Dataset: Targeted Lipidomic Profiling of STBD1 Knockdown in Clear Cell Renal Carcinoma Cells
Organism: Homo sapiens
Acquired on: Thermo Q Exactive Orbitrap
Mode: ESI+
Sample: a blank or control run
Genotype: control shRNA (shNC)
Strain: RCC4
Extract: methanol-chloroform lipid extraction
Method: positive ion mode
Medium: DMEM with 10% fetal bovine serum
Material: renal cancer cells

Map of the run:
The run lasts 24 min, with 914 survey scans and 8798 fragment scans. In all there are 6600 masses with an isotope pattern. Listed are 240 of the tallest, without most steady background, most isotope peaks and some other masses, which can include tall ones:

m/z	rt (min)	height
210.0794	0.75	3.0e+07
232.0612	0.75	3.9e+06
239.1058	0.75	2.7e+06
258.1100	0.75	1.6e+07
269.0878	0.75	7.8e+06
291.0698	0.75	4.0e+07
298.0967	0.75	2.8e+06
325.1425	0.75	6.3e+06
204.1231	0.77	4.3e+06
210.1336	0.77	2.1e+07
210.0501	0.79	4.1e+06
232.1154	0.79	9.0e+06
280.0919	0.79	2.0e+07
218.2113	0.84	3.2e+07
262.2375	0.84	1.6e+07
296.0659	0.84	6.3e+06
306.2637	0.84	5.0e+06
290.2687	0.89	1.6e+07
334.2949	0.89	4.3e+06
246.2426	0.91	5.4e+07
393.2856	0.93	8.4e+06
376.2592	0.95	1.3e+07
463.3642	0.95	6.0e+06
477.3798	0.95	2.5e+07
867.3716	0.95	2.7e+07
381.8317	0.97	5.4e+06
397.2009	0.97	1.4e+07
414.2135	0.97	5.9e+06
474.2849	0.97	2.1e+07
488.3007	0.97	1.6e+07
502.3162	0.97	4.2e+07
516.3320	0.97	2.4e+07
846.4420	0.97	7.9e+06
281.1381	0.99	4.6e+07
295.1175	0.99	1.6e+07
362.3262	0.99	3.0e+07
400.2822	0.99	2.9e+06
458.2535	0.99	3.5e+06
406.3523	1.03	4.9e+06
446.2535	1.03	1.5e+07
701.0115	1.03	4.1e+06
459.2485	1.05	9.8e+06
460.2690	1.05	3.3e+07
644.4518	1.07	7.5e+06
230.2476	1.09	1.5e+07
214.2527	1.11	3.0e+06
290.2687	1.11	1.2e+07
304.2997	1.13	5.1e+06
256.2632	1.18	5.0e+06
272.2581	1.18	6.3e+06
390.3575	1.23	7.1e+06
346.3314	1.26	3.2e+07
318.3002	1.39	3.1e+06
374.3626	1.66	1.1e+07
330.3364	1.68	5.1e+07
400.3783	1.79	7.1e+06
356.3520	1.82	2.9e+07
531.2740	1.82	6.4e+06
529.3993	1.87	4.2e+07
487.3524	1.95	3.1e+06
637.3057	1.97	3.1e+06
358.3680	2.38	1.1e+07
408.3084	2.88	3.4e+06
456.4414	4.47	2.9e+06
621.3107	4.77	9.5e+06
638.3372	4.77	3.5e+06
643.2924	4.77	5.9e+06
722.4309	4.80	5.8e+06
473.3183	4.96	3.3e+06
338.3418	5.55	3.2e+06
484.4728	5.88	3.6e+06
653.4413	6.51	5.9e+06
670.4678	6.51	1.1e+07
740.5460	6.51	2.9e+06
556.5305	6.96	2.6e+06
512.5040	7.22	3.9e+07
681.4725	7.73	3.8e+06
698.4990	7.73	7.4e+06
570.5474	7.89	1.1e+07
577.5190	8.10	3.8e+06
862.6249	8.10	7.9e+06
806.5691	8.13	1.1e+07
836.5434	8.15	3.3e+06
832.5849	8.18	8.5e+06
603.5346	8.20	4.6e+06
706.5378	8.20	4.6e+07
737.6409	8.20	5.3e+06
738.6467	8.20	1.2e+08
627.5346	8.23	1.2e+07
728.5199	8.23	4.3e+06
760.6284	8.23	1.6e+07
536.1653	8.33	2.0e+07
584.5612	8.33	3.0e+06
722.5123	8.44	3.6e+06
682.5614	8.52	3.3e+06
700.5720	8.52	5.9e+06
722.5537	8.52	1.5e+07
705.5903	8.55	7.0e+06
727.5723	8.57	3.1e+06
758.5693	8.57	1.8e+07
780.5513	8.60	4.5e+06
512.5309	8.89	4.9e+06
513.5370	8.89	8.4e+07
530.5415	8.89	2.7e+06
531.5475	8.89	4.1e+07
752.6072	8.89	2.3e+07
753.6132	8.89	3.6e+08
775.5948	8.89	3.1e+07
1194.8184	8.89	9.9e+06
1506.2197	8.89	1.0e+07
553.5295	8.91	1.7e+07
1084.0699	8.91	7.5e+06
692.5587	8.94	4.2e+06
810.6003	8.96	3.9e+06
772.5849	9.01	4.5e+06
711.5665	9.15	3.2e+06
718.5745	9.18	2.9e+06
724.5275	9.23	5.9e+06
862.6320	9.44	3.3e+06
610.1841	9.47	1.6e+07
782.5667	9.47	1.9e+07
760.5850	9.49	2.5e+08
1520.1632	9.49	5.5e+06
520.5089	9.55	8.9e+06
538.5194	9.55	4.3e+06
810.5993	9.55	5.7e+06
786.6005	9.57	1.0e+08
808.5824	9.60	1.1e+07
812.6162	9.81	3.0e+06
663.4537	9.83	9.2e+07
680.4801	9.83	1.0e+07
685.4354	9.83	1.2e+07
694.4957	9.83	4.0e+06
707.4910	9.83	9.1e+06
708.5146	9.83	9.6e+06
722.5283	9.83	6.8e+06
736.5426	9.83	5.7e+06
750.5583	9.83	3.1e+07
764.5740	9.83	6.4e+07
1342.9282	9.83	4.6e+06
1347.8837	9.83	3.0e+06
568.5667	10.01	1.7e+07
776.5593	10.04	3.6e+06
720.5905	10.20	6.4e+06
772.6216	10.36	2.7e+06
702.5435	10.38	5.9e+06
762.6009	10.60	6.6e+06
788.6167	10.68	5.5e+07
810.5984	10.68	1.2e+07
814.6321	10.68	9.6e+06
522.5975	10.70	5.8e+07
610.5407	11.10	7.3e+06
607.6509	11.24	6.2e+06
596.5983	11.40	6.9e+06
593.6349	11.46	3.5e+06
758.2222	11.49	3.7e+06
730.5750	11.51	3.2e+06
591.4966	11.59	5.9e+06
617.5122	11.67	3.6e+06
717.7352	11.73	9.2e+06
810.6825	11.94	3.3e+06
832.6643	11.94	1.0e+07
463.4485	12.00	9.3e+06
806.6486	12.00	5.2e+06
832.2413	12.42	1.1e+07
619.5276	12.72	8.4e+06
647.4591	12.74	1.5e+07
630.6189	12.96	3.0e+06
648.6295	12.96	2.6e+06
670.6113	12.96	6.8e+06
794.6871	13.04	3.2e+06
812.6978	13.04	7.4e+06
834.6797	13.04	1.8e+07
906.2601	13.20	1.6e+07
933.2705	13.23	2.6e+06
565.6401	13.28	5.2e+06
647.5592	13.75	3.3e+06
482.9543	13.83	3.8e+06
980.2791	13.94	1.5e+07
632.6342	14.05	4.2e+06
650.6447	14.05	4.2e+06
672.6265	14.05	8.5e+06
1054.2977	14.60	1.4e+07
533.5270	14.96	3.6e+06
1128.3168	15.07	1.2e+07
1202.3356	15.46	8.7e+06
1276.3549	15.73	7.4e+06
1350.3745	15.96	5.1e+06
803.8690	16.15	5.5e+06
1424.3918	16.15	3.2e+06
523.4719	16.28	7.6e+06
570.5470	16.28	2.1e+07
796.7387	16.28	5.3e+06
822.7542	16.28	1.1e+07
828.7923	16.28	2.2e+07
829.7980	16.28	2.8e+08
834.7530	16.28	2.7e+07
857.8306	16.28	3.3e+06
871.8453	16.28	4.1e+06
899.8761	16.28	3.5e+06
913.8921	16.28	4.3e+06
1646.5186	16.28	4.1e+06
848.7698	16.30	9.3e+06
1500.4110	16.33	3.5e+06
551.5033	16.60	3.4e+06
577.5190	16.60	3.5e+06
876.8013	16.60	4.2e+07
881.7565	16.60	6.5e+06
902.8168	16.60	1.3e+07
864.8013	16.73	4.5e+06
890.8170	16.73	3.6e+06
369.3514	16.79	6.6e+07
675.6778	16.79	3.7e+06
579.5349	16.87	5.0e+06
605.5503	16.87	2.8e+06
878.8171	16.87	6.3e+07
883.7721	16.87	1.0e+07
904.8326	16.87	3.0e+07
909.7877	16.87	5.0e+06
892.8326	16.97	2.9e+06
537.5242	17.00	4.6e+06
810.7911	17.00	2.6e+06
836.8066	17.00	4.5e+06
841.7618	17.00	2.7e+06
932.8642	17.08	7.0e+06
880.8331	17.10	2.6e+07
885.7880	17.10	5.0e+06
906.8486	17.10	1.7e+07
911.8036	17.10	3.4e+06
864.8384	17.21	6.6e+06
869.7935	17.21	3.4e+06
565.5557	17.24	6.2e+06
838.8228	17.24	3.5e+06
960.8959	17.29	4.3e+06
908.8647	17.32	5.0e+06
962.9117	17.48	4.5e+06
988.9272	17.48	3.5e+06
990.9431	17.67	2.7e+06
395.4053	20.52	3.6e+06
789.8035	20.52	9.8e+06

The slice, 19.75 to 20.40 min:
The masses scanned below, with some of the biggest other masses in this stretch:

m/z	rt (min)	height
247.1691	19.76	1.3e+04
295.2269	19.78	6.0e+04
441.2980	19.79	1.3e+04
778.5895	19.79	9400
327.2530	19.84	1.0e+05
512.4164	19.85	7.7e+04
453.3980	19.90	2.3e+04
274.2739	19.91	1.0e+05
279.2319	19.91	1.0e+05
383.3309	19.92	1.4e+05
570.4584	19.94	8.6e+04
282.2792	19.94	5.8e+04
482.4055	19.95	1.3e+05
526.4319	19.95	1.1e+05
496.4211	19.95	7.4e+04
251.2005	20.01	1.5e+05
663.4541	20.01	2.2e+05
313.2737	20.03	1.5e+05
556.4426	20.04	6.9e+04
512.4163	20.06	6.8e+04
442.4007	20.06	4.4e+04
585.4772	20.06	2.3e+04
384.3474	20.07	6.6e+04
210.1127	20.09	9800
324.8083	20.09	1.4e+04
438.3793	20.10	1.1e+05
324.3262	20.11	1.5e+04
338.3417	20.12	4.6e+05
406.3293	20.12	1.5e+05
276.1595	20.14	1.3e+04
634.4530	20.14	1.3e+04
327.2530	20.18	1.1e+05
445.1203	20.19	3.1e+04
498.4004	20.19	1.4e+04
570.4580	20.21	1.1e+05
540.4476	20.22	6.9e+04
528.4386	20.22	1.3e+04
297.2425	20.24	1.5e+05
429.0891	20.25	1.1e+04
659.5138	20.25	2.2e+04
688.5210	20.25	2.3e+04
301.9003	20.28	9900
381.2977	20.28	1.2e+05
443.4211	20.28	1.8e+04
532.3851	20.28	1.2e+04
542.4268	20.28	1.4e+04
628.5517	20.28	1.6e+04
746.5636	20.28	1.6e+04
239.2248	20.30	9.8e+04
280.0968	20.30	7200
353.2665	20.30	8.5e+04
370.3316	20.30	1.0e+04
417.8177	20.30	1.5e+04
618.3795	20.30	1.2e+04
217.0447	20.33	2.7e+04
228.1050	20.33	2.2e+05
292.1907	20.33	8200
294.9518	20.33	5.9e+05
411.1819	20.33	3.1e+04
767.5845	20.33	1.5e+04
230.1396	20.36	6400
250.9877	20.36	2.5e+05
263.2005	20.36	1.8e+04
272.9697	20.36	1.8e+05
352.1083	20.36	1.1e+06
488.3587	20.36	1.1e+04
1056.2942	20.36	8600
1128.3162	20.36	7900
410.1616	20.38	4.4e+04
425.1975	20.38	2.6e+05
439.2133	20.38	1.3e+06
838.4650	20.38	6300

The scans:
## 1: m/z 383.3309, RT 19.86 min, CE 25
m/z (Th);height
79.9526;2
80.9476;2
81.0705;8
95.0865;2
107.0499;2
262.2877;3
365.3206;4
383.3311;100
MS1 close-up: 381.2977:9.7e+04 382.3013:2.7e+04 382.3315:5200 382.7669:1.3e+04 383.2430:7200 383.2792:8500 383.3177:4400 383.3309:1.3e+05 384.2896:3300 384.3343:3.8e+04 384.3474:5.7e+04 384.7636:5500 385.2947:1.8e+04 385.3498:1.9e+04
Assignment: The ion is C27H43O+. (p = 0.97).
Candidates, with the chance of each:
- 39% 3,5-cholestadien-7-one, CC(C)CCCC(C)C1CCC2C3C(=O)C=C4C=CCCC4(C)C3CCC12C as [M+H]+
- 14% CC(C)CCCC(C)C1CCC2C3C(C=O)=C4C=CCCC4(C)C3CCC12C as [M+H]+
- 10% 7-Oxocholesterol, CC(C)CCCC(C)C1CCC2C3C(=O)C=C4CC(O)CCC4(C)C3CCC12C as [M+H-H2O]+
- 37% none of these
Peak formulas, by exact mass:
- 81.0705 = C6H9+
- 95.0865 = C7H11+
- 107.0499 = C7H7O+
- 383.3311 = C27H43O+ (precursor)

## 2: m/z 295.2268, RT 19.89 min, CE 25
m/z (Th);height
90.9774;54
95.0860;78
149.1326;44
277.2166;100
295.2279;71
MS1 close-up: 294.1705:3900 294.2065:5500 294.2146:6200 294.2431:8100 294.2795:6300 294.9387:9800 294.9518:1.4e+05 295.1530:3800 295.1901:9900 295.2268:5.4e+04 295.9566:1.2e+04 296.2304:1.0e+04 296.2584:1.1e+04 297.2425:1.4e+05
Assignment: The ion is C18H31O3+. (p = 1.00).
Peak formulas, by exact mass:
- 95.0860 = C7H11+
- 149.1326 = C11H17+
- 277.2166 = C18H29O2+ (H2O lost)
- 295.2279 = C18H31O3+ (precursor)

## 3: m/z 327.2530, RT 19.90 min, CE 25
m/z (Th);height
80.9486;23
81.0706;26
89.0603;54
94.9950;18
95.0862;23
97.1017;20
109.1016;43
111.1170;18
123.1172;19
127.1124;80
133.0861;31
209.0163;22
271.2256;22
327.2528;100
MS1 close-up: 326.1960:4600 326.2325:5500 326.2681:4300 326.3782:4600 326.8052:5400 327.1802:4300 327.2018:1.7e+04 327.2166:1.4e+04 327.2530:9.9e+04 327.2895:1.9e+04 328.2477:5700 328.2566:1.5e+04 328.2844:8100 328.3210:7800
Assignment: The ion is C19H35O4+. (p = 1.00).
Peak formulas, by exact mass:
- 81.0706 = C6H9+
- 95.0862 = C7H11+
- 97.1017 = C7H13+
- 109.1016 = C8H13+
- 111.1170 = C8H15+
- 123.1172 = C9H15+
- 127.1124 = C8H15O+
- 327.2528 = C19H35O4+ (precursor)

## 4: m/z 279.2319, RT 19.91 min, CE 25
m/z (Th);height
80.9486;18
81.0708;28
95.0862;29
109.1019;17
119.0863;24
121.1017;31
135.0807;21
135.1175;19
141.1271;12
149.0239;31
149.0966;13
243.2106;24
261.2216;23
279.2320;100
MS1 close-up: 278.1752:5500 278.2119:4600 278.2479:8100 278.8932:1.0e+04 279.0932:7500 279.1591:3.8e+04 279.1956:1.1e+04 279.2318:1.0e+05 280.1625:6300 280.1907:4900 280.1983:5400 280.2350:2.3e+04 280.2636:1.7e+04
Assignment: The ion is C18H31O2+. (p = 1.00).
Peak formulas, by exact mass:
- 81.0708 = C6H9+
- 95.0862 = C7H11+
- 109.1019 = C8H13+
- 119.0863 = C9H11+
- 121.1017 = C9H13+
- 135.0807 = C9H11O+
- 135.1175 = C10H15+
- 141.1271 = C9H17O+
- 149.0966 = C10H13O+
- 261.2216 = C18H29O+ (H2O lost)
- 279.2320 = C18H31O2+ (precursor)

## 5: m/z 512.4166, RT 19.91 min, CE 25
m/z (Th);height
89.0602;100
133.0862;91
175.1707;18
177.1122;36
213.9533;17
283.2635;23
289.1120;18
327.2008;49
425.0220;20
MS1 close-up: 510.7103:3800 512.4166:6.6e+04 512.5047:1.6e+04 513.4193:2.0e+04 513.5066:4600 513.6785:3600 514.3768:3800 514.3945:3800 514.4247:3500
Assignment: Ion C26H58NO8+, likely [M+NH4]+ of C26H54O8; structure open. (p = 0.93).
Peak formulas, by exact mass:
- 89.0602 = C4H9O2+
- 133.0862 = C6H13O3+
- 175.1707 = C10H23O2+
- 177.1122 = C8H17O4+

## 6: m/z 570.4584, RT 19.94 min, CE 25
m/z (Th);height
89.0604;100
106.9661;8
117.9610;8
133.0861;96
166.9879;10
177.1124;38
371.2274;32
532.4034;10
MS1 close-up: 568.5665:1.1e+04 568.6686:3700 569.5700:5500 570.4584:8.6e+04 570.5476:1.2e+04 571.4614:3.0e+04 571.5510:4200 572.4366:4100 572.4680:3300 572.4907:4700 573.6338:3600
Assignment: Ion C29H64NO9+, likely [M+NH4]+ of C29H60O9; structure open. (p = 0.94).
Candidates for C29H60O9 [M+NH4]+, with the chance of each:
- 26% CCCCCCCCCCCC(C)OCCOCCOCCOCCOCCOCCOCCOCCO
- 14% CCCCCCCCCCCCCOCCOCCOCCOCCOCCOCCOCCOCCO
- 4% CCCCCCCCCCC(CC)OCCOCCOCCOCCOCCOCCOCCOCCO (in silico)
- 3% CCCCCCC(CCCCCC)OCCOCCOCCOCCOCCOCCOCCOCCO (in silico)
- 53% none of these
Peak formulas, by exact mass:
- 89.0604 = C4H9O2+
- 133.0861 = C6H13O3+
- 177.1124 = C8H17O4+

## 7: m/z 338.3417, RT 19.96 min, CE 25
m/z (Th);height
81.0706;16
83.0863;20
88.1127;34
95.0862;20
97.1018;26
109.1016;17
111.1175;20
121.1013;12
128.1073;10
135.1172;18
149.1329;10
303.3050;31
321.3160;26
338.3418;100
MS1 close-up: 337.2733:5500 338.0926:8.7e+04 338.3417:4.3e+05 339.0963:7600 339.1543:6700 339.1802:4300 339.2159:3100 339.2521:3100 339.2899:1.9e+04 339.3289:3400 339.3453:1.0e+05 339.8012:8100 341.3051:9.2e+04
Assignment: The ion is C22H44NO+. (p = 1.00).
Peak formulas, by exact mass:
- 81.0706 = C6H9+
- 83.0863 = C6H11+
- 88.1127 = C5H14N+
- 95.0862 = C7H11+
- 97.1018 = C7H13+
- 109.1016 = C8H13+
- 111.1175 = C8H15+
- 121.1013 = C9H13+
- 128.1073 = C7H14NO+
- 135.1172 = C10H15+
- 149.1329 = C11H17+
- 321.3160 = C22H41O+ (NH3 lost)
- 338.3418 = C22H44NO+ (precursor)

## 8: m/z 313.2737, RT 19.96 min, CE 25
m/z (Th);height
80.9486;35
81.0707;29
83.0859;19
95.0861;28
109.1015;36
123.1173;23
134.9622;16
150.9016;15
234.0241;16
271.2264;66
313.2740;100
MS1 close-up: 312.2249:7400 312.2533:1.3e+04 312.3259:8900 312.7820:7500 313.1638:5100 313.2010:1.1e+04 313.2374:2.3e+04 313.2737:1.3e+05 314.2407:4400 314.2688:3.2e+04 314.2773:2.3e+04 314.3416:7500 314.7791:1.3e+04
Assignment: Best ion formula, uncertain: C19H37O3+.

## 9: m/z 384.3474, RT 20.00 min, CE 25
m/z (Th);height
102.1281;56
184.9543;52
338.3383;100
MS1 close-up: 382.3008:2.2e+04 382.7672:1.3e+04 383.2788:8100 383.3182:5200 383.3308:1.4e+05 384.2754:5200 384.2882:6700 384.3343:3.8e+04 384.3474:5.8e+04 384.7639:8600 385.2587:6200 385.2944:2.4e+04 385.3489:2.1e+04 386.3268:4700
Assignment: Best ion formula, uncertain: C23H46NO3+. The spectrum may be mixed.

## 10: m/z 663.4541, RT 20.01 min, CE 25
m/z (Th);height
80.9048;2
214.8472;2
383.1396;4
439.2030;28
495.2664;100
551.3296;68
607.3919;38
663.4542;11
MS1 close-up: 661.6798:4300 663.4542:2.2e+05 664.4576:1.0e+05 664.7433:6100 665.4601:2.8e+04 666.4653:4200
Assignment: [M+H]+, C42H63O4P, CC(C)(C)c1ccc(OP(=O)(Oc2ccc(C(C)(C)C)cc2C(C)(C)C)Oc2ccc(C(C)(C)C)cc2C(C)(C)C)c(C(C)(C)C)c1, Tris(2,4-di-tert-butylphenyl)phosphate [level 2].
Peak formulas, by exact mass:
- 551.3296 = C34H48O4P+
- 607.3919 = C38H56O4P+ (C4H8 lost)
- 663.4542 = C42H64O4P+ (precursor)

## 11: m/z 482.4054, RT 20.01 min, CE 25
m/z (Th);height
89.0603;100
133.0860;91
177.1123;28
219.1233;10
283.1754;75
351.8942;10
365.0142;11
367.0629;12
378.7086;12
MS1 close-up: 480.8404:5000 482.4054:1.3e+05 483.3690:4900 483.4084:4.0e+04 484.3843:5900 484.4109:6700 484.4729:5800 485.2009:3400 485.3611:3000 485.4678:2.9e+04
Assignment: Ion C25H56NO7+, likely [M+NH4]+ of C25H52O7; structure open. (p = 0.92).
Candidates for C25H52O7 [M+NH4]+, with the chance of each:
- 28% CCCCCCCCCCCCCOCCOCCOCCOCCOCCOCCO
- 6% CCCCCCCCCCCC(C)OCCOCCOCCOCCOCCOCCO (in silico)
- 66% none of these
Peak formulas, by exact mass:
- 219.1233 = C10H19O5+

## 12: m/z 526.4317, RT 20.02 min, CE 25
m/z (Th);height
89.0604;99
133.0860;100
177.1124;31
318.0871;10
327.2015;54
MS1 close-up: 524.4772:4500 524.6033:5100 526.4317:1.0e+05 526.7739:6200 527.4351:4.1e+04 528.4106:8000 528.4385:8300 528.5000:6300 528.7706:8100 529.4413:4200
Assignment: Ion C27H60NO8+, likely [M+NH4]+ of C27H56O8; structure open. (p = 0.98). Class: Organooxygen compounds.
Candidates for C27H56O8 [M+NH4]+, with the chance of each:
- 19% CCCCCCCCCCCCCOCCOCCOCCOCCOCCOCCOCCO
- 10% CCCCCCCCCCCC(C)OCCOCCOCCOCCOCCOCCOCCO (in silico)
- 71% none of these

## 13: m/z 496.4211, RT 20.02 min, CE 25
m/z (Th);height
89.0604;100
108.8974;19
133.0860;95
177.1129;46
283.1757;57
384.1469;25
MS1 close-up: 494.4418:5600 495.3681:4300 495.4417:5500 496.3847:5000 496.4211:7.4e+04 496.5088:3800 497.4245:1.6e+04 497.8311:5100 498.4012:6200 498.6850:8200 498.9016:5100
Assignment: Ion C26H58NO7+, likely [M+NH4]+ of C26H54O7; structure open. (p = 0.90).
Peak formulas, by exact mass:
- 283.1757 = C12H27O7+

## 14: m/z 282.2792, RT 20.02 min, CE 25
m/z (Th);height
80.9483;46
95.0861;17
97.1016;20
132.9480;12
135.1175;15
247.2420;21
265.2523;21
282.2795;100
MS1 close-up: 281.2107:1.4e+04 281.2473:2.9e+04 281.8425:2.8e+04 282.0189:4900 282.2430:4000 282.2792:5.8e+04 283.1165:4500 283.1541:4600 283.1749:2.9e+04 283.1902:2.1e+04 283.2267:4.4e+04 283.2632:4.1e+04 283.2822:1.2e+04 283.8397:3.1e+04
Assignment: The ion is C18H36NO+. May be an in-source fragment.

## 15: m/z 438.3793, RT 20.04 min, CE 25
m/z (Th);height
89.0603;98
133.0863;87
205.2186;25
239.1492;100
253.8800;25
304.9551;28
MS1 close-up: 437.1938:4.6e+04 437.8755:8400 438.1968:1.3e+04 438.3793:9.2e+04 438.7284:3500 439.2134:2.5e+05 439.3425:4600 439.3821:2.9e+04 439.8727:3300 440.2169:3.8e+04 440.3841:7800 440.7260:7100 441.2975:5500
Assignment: Ion C23H52NO6+, likely [M+NH4]+ of C23H48O6; structure open. (p = 0.86).
Candidates for C23H48O6 [M+NH4]+, with the chance of each:
- 13% 2-[2-[2-[2-(2-tridecoxyethoxy)ethoxy]ethoxy]ethoxy]ethanol, CCCCCCCCCCCCCOCCOCCOCCOCCOCCO
- 8% CCCCCCCCCCCC(C)OCCOCCOCCOCCOCCO (in silico)
- 3% CCCCCCCC(CCCCC)OCCOCCOCCOCCOCCO
- 76% none of these
Peak formulas, by exact mass:
- 239.1492 = C10H23O6+

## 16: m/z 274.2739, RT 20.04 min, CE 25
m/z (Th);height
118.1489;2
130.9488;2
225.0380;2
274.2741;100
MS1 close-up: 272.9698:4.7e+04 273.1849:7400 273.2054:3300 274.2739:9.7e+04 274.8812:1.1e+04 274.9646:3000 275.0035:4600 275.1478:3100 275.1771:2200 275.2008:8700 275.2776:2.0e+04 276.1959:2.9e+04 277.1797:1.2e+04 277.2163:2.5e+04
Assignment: Best ion formula, uncertain: C16H36NO2+.

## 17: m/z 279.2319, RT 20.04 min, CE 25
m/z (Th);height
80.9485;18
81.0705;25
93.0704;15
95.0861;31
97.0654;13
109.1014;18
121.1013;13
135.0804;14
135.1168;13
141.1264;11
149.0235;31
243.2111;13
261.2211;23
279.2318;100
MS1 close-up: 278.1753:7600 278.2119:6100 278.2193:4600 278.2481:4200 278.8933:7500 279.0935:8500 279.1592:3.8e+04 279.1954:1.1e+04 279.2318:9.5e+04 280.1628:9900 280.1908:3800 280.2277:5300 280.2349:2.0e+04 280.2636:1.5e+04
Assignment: The ion is C18H31O2+. (p = 1.00).
Peak formulas, by exact mass:
- 81.0705 = C6H9+
- 93.0704 = C7H9+
- 95.0861 = C7H11+
- 97.0654 = C6H9O+
- 109.1014 = C8H13+
- 121.1013 = C9H13+
- 135.0804 = C9H11O+
- 135.1168 = C10H15+
- 243.2111 = C18H27+ (2 H2O lost)
- 279.2318 = C18H31O2+ (precursor)

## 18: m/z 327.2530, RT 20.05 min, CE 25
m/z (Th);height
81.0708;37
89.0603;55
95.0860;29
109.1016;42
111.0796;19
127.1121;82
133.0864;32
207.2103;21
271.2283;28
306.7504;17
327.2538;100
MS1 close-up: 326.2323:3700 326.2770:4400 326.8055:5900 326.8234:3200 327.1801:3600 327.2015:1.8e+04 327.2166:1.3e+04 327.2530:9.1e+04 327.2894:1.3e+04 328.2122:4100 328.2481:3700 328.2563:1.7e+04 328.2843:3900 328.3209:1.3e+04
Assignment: The ion is C19H35O4+. (p = 1.00).
Peak formulas, by exact mass:
- 81.0708 = C6H9+
- 95.0860 = C7H11+
- 109.1016 = C8H13+
- 127.1121 = C8H15O+
- 271.2283 = C16H31O3+ (C3H4O lost)
- 327.2538 = C19H35O4+ (precursor)

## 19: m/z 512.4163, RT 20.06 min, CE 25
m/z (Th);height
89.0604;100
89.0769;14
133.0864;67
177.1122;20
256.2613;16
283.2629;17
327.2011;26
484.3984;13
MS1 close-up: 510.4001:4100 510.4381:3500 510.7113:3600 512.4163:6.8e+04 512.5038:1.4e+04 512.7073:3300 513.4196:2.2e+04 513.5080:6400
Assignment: Ion C26H58NO8+, likely [M+NH4]+ of C26H54O8; structure open. (p = 0.94).
Peak formulas, by exact mass:
- 89.0604 = C4H9O2+
- 133.0864 = C6H13O3+
- 177.1122 = C8H17O4+

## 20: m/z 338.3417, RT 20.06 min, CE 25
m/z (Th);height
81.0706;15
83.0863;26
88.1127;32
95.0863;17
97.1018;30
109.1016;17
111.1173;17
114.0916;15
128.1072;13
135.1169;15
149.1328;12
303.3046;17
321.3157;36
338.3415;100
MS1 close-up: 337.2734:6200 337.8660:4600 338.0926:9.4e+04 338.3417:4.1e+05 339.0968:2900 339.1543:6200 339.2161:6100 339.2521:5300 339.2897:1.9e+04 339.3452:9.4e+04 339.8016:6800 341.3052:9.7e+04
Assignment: The ion is C22H44NO+. (p = 1.00). Class: Fatty Acyls.
Peak formulas, by exact mass:
- 81.0706 = C6H9+
- 83.0863 = C6H11+
- 88.1127 = C5H14N+
- 95.0863 = C7H11+
- 97.1018 = C7H13+
- 109.1016 = C8H13+
- 111.1173 = C8H15+
- 114.0916 = C6H12NO+
- 128.1072 = C7H14NO+
- 135.1169 = C10H15+
- 149.1328 = C11H17+
- 321.3157 = C22H41O+ (NH3 lost)
- 338.3415 = C22H44NO+ (precursor)

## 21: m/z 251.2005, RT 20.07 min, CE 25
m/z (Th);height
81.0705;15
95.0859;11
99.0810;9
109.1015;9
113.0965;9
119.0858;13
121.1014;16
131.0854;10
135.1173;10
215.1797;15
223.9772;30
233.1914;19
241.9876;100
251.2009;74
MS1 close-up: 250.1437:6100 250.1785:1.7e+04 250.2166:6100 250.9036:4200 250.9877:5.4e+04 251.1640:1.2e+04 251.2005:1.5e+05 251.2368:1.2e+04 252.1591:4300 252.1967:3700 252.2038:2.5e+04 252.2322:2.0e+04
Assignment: The ion is C16H27O2+.

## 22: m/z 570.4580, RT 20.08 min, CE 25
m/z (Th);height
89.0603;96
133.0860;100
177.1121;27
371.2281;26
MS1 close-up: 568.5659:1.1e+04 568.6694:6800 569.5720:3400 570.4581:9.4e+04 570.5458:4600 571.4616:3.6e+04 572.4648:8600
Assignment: Ion C29H64NO9+, likely [M+NH4]+ of C29H60O9; structure open. (p = 0.96). Class: Organooxygen compounds.
Candidates for C29H60O9 [M+NH4]+, with the chance of each:
- 26% CCCCCCCCCCCC(C)OCCOCCOCCOCCOCCOCCOCCOCCO
- 14% CCCCCCCCCCCCCOCCOCCOCCOCCOCCOCCOCCOCCO
- 4% CCCCCCCCCCC(CC)OCCOCCOCCOCCOCCOCCOCCOCCO (in silico)
- 3% CCCCCCC(CCCCCC)OCCOCCOCCOCCOCCOCCOCCOCCO (in silico)
- 53% none of these
Peak formulas, by exact mass:
- 89.0603 = C4H9O2+
- 133.0860 = C6H13O3+
- 177.1121 = C8H17O4+
- 371.2281 = C16H35O9+

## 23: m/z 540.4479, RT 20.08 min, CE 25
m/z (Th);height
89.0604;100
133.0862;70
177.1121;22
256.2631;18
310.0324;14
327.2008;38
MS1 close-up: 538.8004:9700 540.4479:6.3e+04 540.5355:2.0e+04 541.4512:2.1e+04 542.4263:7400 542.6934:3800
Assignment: Tentatively CCCCCCCCCCCCCCOCCOCCOCCOCCOCCOCCOCCO or a related isomer (C28H58O8, [M+NH4]+). (p = 0.60) Class: Organooxygen compounds.

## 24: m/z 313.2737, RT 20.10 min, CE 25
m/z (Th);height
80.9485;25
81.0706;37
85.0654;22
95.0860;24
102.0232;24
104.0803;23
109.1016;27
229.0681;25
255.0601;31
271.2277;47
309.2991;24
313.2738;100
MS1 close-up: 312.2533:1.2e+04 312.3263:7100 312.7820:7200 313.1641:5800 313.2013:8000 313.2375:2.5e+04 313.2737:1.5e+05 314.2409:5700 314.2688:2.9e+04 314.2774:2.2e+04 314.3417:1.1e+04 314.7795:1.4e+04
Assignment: The ion is C19H37O3+. (p = 0.95).
Peak formulas, by exact mass:
- 81.0706 = C6H9+
- 85.0654 = C5H9O+
- 95.0860 = C7H11+
- 109.1016 = C8H13+
- 271.2277 = C16H31O3+ (C3H6 lost)
- 313.2738 = C19H37O3+ (precursor)

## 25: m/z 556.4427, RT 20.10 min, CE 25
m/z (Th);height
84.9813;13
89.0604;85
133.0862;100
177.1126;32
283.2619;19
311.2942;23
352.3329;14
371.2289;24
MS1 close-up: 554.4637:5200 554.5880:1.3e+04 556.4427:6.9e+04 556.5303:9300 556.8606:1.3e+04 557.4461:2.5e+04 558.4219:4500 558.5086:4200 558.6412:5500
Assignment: Likely Octaethylene glycol monododecyl ether, CCCCCCCCCCCCOCCOCCOCCOCCOCCOCCOCCOCCO or a close isomer (C28H58O9, [M+NH4]+). (p = 0.73).
Peak formulas, by exact mass:
- 89.0604 = C4H9O2+
- 133.0862 = C6H13O3+
- 177.1126 = C8H17O4+
- 371.2289 = C16H35O9+

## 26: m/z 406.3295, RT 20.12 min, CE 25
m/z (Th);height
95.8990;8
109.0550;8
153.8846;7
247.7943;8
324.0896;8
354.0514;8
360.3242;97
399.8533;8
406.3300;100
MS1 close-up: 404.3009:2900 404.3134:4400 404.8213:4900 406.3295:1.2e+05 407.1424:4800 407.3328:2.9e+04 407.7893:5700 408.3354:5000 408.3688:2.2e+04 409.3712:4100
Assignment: Best ion formula, uncertain: C23H45NNaO3+. (p = 0.62).
Candidates for C23H45NO3 [M+Na]+, with the chance of each:
- 17% Serinolamide A, CCCCCCCCCCCCCC=CCCC(=O)N(C)C(CO)COC
- 83% none of these
Peak formulas, by exact mass:
- 360.3242 = C22H43NNaO+ (CH2O2 lost)
- 406.3300 = C23H45NNaO3+ (precursor)

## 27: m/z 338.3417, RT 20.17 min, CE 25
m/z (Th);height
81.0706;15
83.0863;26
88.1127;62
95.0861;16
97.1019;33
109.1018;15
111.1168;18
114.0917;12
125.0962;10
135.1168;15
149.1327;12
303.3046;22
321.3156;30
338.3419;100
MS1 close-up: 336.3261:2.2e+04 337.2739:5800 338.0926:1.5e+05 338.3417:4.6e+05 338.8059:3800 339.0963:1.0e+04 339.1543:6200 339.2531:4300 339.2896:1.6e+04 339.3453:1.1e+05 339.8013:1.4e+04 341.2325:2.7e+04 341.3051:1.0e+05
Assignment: The ion is C22H44NO+. (p = 1.00).
Peak formulas, by exact mass:
- 81.0706 = C6H9+
- 83.0863 = C6H11+
- 88.1127 = C5H14N+
- 95.0861 = C7H11+
- 97.1019 = C7H13+
- 109.1018 = C8H13+
- 111.1168 = C8H15+
- 114.0917 = C6H12NO+
- 125.0962 = C8H13O+
- 135.1168 = C10H15+
- 149.1327 = C11H17+
- 321.3156 = C22H41O+ (NH3 lost)
- 338.3419 = C22H44NO+ (precursor)

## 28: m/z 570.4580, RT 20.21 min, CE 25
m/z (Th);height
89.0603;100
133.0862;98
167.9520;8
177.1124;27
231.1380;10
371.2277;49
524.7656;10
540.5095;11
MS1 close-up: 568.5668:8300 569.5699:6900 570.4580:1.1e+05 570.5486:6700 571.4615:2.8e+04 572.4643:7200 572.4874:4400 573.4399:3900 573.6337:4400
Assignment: Ion C29H64NO9+, likely [M+NH4]+ of C29H60O9; structure open. (p = 0.94). Class: Organooxygen compounds.
Candidates for C29H60O9 [M+NH4]+, with the chance of each:
- 26% CCCCCCCCCCCC(C)OCCOCCOCCOCCOCCOCCOCCOCCO
- 14% CCCCCCCCCCCCCOCCOCCOCCOCCOCCOCCOCCOCCO
- 4% CCCCCCCCCCC(CC)OCCOCCOCCOCCOCCOCCOCCOCCO (in silico)
- 3% CCCCCCC(CCCCCC)OCCOCCOCCOCCOCCOCCOCCOCCO (in silico)
- 53% none of these
Peak formulas, by exact mass:
- 89.0603 = C4H9O2+
- 133.0862 = C6H13O3+
- 177.1124 = C8H17O4+

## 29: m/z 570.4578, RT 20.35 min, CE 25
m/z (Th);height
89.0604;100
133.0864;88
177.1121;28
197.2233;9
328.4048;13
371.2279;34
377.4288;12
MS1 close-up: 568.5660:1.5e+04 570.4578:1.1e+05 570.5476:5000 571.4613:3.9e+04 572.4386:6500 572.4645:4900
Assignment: Ion C29H64NO9+, likely [M+NH4]+ of C29H60O9; structure open. (p = 0.94).
Candidates for C29H60O9 [M+NH4]+, with the chance of each:
- 26% CCCCCCCCCCCC(C)OCCOCCOCCOCCOCCOCCOCCOCCO
- 14% CCCCCCCCCCCCCOCCOCCOCCOCCOCCOCCOCCOCCO
- 4% CCCCCCCCCCC(CC)OCCOCCOCCOCCOCCOCCOCCOCCO (in silico)
- 3% CCCCCCC(CCCCCC)OCCOCCOCCOCCOCCOCCOCCOCCO (in silico)
- 53% none of these
Peak formulas, by exact mass:
- 89.0604 = C4H9O2+
- 133.0864 = C6H13O3+
- 177.1121 = C8H17O4+

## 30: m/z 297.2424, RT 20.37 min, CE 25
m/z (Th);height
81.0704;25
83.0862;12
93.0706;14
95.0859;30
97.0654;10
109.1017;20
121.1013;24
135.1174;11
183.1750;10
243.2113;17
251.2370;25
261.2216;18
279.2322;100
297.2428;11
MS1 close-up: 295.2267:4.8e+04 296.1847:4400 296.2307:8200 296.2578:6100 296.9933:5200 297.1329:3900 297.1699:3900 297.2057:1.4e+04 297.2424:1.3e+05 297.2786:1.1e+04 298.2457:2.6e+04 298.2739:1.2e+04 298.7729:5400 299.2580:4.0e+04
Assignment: The ion is C18H33O3+. (p = 1.00).
Peak formulas, by exact mass:
- 81.0704 = C6H9+
- 83.0862 = C6H11+
- 93.0706 = C7H9+
- 95.0859 = C7H11+
- 97.0654 = C6H9O+
- 109.1017 = C8H13+
- 121.1013 = C9H13+
- 135.1174 = C10H15+
- 183.1750 = C12H23O+
- 243.2113 = C18H27+ (3 H2O lost)
- 261.2216 = C18H29O+ (2 H2O lost)
- 279.2322 = C18H31O2+ (H2O lost)
- 297.2428 = C18H33O3+ (precursor)

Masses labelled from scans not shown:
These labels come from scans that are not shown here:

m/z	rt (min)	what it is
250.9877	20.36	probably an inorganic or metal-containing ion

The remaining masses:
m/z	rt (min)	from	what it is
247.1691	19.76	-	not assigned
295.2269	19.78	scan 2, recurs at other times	C18H31O3+ (perhaps background, or a peak's tail)
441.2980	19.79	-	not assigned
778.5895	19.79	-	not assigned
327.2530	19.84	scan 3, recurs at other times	C19H35O4+ (perhaps background, or a peak's tail)
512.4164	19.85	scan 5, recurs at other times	probably C26H54O8 [M+NH4]+ (perhaps background, or a peak's tail)
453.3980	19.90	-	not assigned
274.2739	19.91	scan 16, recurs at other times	tentatively C16H36NO2+ (perhaps background, or a peak's tail)
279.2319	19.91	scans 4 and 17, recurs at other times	C18H31O2+ (perhaps background, or a peak's tail)
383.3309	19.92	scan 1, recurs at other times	C27H43O+ (perhaps background, or a peak's tail)
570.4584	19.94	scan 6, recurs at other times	probably C29H60O9 [M+NH4]+ (perhaps background, or a peak's tail)
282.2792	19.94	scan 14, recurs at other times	probably C18H36NO+ (perhaps background, or a peak's tail)
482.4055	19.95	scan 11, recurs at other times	probably C25H52O7 [M+NH4]+ (perhaps background, or a peak's tail)
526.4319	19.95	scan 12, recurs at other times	probably C27H56O8 [M+NH4]+ (perhaps background, or a peak's tail)
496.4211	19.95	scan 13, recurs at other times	probably C26H54O7 [M+NH4]+ (perhaps background, or a peak's tail)
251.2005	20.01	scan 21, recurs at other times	probably C16H27O2+ (perhaps background, or a peak's tail)
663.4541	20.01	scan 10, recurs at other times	putatively Tris(2,4-di-tert-butylphenyl)phosphate, C42H63O4P [M+H]+, usually a lab contaminant (perhaps background, or a peak's tail)
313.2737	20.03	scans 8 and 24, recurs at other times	tentatively C19H37O3+ (perhaps background, or a peak's tail)
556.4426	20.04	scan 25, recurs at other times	likely Octaethylene glycol monododecyl ether or an isomer, C28H58O9 [M+NH4]+, usually a lab contaminant (perhaps background, or a peak's tail)
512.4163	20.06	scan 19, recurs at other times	probably C26H54O8 [M+NH4]+ (perhaps background, or a peak's tail)
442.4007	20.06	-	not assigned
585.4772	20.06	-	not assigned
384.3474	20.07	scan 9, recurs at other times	tentatively C23H46NO3+ (the spectrum may be mixed) (perhaps background, or a peak's tail)
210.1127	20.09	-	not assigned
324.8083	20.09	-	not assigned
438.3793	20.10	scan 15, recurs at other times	probably C23H48O6 [M+NH4]+ (perhaps background, or a peak's tail)
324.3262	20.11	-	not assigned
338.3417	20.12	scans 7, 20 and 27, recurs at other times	C22H44NO+ (perhaps background, or a peak's tail)
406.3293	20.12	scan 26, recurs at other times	tentatively C23H45NNaO3+ (perhaps background, or a peak's tail)
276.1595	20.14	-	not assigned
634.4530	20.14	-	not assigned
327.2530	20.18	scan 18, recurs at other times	C19H35O4+ (perhaps background, or a peak's tail)
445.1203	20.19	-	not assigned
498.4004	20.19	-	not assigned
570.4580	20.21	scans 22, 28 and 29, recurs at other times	probably C29H60O9 [M+NH4]+ (perhaps background, or a peak's tail)
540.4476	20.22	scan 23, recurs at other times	tentatively CCCCCCCCCCCCCCOCCOCCOCCOCCOCCOCCOCCO or an isomer, C28H58O8 [M+NH4]+, usually a lab contaminant (perhaps background, or a peak's tail)
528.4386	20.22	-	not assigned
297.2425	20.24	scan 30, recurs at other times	C18H33O3+ (perhaps background, or a peak's tail)
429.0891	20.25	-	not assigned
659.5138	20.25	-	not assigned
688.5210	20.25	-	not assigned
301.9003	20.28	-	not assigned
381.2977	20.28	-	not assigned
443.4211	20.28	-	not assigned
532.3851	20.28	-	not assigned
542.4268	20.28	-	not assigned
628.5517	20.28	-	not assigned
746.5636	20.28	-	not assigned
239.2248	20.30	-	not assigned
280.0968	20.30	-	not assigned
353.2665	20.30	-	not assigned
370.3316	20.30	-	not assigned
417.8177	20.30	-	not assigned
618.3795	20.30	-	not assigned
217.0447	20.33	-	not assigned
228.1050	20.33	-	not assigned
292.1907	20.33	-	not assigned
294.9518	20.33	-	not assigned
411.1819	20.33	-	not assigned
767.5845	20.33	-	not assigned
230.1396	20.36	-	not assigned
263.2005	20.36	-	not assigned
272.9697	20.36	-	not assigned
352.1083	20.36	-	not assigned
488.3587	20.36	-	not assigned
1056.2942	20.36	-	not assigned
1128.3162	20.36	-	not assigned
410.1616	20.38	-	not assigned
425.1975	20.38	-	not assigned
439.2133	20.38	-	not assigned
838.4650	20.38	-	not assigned